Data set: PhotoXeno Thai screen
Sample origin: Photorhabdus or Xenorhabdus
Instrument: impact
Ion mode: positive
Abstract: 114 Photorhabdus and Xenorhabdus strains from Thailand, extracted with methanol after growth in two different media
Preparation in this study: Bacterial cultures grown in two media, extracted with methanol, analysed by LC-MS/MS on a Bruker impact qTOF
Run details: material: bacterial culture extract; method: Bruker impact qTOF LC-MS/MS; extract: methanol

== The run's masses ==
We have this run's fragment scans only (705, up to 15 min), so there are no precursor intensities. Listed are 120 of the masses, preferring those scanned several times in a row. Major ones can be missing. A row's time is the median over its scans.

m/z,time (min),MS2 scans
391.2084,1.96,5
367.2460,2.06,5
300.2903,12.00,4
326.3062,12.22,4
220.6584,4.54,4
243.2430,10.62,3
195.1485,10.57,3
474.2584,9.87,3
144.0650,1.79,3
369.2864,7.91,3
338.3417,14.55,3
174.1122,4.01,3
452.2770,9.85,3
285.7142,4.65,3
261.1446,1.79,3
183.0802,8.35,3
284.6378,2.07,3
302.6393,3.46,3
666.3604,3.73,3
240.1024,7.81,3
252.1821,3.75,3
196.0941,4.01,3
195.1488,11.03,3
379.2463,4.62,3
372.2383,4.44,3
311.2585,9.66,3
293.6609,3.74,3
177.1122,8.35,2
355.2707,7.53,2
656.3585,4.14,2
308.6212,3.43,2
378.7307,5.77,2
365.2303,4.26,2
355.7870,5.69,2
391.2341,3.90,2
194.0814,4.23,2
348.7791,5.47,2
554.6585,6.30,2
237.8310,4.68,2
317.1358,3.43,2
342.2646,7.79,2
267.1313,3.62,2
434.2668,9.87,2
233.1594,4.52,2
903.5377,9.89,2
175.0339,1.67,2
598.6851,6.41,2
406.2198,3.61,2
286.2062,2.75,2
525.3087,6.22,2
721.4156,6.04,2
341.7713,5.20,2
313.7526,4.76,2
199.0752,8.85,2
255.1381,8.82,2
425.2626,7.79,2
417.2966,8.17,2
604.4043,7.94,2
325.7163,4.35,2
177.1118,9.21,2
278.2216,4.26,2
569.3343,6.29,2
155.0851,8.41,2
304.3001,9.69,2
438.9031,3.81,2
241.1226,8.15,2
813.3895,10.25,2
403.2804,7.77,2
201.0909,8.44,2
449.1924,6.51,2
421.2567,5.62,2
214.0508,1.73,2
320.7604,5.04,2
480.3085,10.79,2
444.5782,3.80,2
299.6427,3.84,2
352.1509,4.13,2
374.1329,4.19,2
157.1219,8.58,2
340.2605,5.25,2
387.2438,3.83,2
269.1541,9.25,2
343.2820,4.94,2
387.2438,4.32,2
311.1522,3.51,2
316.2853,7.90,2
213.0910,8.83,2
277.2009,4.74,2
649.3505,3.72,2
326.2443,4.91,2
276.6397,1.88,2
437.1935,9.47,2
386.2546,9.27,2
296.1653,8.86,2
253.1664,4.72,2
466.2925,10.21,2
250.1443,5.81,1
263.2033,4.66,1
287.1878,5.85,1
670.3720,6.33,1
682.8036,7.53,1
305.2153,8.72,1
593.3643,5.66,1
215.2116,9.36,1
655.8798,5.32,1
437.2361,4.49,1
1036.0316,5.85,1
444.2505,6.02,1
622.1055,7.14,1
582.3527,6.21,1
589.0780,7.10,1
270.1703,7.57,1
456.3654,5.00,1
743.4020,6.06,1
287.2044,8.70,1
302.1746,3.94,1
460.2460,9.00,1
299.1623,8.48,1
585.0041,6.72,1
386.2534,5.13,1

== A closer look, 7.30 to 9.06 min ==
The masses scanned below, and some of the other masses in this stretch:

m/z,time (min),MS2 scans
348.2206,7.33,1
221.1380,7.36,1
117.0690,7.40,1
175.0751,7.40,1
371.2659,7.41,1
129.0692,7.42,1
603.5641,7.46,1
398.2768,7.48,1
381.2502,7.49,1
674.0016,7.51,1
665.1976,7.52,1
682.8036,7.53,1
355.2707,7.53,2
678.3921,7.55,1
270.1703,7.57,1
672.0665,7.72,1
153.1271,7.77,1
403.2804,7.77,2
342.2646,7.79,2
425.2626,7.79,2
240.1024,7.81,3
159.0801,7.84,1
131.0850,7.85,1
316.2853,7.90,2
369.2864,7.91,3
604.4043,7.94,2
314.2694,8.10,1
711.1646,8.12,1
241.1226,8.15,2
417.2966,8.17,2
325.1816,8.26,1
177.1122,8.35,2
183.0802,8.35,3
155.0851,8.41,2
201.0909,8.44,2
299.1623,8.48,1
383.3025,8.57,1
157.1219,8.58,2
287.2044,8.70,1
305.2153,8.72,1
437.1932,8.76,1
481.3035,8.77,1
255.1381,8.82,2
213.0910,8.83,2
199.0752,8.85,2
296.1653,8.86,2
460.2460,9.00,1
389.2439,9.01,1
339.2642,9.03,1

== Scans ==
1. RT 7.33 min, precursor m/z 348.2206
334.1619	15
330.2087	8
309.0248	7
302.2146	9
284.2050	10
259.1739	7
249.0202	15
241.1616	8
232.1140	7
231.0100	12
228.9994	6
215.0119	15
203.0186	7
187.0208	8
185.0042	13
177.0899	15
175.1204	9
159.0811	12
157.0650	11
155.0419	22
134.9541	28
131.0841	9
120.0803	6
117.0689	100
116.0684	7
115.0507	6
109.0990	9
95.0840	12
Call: Ion formula probably C17H34NO4S+. A better scan would help confirm this.

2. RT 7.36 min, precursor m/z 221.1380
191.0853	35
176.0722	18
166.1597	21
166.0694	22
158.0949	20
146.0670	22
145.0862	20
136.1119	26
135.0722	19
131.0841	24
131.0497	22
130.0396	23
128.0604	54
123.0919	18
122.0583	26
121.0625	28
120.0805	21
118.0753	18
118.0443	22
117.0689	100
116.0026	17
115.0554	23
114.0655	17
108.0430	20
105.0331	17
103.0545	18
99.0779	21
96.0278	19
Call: Fragments with one fitting formula: 166.1597 C11H20N+, 136.1119 C9H14N+, 123.0919 C7H11N2+.

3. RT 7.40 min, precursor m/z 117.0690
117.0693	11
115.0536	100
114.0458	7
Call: The ion is C9H9+.

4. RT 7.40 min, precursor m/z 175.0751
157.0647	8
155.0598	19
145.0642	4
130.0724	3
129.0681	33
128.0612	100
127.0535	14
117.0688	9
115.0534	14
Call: Assigned product ions: 157.0647 C11H9O+, 129.0681 C10H9+, 127.0535 C10H7+, 117.0688 C9H9+, 115.0534 C9H7+. Likely formula C11H10O2 ([M+H]+, ion C11H11O2+).

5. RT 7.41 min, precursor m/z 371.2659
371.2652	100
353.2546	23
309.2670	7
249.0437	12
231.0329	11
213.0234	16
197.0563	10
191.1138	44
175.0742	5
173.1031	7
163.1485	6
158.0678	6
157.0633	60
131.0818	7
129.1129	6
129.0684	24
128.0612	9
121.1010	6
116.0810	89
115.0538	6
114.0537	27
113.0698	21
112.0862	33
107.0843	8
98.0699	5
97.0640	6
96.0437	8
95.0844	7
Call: Losses from the precursor: H2O to 353.2546. Fragments with one fitting formula: 163.1485 C12H19+, 121.1010 C9H13+.

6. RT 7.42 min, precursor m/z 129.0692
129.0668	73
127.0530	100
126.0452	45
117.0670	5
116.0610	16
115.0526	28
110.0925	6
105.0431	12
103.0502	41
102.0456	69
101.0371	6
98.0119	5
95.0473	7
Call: Fragment formulas: 115.0526 C9H7+, 101.0371 C8H5+. The ion is C10H9+.

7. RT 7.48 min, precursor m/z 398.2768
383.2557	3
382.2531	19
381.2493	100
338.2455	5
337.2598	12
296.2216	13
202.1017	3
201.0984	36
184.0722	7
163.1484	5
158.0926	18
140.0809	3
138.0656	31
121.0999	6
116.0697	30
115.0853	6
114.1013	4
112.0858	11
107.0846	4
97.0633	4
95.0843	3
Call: Ranked ion formulas (unconfirmed): C22H37N3NaO2+, score 0.20. Losses from the precursor: NH3 to 381.2493. Fragments with one fitting formula: 163.1484 C12H19+, 116.0697 C5H10NO2+, 115.0853 C5H11N2O+.

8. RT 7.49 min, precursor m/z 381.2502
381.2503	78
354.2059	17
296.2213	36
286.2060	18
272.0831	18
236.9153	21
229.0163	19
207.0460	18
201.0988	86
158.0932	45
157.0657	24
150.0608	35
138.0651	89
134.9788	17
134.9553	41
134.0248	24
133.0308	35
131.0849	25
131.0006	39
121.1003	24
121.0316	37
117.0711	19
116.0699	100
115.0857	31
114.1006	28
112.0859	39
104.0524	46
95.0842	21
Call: Fragments with one fitting formula: 116.0699 C5H10NO2+, 115.0857 C5H11N2O+.

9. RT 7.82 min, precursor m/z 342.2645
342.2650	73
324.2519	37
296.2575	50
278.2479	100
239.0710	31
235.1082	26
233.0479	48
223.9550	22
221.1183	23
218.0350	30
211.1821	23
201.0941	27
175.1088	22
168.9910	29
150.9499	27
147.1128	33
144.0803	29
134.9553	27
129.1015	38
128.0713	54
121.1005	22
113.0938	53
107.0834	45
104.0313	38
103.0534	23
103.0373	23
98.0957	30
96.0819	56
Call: Fragments: 278.2479 C18H32NO+, 96.0819 C6H10N+. Ion formula probably C19H36NO4+.

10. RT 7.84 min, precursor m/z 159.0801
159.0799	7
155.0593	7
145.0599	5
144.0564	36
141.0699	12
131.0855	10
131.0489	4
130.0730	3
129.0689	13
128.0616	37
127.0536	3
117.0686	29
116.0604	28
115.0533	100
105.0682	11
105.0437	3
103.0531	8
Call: Fragment formulas: 129.0689 C10H9+, 117.0686 C9H9+, 115.0533 C9H7+. The ion is C11H11O+.

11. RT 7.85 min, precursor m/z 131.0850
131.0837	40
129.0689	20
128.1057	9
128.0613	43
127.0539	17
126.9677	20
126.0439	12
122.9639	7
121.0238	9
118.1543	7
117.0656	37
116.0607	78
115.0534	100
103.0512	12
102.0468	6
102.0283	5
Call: The ion is C10H11+. Possibly formed in the source.

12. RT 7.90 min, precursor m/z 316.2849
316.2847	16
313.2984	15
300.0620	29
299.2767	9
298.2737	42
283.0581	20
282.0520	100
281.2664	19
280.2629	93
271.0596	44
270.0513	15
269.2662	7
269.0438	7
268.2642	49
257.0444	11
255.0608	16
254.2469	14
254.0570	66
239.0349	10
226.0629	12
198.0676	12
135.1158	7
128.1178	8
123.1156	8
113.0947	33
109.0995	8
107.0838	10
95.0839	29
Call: Losses from the precursor: H2O to 298.2737, 2 H2O to 280.2629.

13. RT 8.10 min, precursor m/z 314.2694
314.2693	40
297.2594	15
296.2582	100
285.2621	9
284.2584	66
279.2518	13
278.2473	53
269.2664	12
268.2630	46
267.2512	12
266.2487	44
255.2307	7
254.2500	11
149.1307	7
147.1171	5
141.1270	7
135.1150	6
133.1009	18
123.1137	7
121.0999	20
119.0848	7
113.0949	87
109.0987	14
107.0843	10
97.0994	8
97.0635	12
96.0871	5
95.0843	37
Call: Peaks explained: 296.2582 C18H34NO2+, 113.0949 C7H13O+. The ion is C18H36NO3+.

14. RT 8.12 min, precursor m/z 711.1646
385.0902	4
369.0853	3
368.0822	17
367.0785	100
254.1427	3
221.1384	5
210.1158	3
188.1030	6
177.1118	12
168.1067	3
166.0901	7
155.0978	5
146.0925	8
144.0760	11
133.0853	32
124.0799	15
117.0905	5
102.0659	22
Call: Fragments: 177.1118 C8H17O4+, 133.0853 C6H13O3+. The ion is C36H32NaO14+.

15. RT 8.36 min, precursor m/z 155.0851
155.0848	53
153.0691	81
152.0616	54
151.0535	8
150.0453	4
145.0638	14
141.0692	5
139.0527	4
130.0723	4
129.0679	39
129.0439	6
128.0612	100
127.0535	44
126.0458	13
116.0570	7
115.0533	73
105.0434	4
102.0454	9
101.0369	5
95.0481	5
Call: Peaks explained: 129.0679 C10H9+, 127.0535 C10H7+, 115.0533 C9H7+. The ion is C12H11+.

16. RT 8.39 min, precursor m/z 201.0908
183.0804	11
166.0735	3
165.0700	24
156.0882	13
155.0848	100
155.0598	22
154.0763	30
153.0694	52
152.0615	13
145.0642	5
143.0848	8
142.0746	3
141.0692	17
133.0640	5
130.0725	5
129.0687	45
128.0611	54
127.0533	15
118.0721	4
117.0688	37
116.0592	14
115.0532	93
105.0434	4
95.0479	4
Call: Assigned ions: 155.0848 C12H11+, 153.0694 C12H9+, 129.0687 C10H9+, 115.0532 C9H7+. The ion is C13H13O2+.

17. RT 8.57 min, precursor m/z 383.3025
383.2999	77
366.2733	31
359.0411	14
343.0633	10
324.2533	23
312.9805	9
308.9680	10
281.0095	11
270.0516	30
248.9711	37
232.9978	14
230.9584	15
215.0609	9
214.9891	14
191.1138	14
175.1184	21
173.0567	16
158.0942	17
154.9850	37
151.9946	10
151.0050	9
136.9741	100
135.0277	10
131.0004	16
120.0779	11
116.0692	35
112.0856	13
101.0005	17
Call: Ion formula probably C20H39N4O3+. A better scan would help confirm this. Some main peaks are unassigned, so the spectrum may be mixed.

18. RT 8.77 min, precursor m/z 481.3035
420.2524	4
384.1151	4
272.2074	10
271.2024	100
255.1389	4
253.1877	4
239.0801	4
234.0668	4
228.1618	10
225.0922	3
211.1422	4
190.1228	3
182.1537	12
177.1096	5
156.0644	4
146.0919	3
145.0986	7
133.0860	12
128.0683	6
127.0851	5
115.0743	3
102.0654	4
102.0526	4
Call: Ranked ion formulas (unconfirmed): C29H41N2O4+, score 0.12.

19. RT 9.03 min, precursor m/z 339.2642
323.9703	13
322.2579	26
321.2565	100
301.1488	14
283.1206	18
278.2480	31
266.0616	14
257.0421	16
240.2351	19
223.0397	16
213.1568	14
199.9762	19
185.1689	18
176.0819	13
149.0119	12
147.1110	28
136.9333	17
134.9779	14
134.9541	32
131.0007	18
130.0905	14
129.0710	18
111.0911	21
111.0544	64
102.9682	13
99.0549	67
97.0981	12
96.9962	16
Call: Losses from the precursor: H2O to 321.2565.

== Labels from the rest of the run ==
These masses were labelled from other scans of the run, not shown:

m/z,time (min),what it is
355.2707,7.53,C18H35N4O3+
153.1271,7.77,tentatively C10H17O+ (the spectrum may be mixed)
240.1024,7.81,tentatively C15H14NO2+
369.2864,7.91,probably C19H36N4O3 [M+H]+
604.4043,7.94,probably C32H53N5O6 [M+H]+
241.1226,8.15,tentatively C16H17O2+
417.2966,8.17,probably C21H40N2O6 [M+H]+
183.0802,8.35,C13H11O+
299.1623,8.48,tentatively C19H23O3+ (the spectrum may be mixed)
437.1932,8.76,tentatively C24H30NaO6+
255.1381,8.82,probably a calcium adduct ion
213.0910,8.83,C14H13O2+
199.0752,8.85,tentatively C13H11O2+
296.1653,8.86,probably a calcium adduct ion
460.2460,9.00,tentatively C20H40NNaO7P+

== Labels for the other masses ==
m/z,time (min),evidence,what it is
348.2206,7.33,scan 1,tentatively C17H34NO4S+
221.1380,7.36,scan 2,unknown
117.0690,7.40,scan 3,probably C9H9+
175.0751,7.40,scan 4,probably C11H10O2 [M+H]+
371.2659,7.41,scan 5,unknown
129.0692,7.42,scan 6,probably C10H9+
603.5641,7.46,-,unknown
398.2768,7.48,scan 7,unknown
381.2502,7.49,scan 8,unknown
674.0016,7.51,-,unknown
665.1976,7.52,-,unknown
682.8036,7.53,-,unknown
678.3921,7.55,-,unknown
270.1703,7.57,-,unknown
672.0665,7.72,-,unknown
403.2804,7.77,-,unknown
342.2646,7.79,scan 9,tentatively C19H36NO4+
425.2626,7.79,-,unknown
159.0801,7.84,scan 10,C11H11O+
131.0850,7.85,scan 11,probably C10H11+
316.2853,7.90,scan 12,unknown
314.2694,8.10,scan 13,C18H36NO3+
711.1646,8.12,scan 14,C36H32NaO14+
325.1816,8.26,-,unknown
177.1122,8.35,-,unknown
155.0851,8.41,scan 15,C12H11+
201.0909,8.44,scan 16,C13H13O2+
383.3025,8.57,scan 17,tentatively C20H39N4O3+ (the spectrum may be mixed)
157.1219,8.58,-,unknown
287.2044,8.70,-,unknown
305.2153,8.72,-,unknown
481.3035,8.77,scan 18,unknown
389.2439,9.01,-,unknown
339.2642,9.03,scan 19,unknown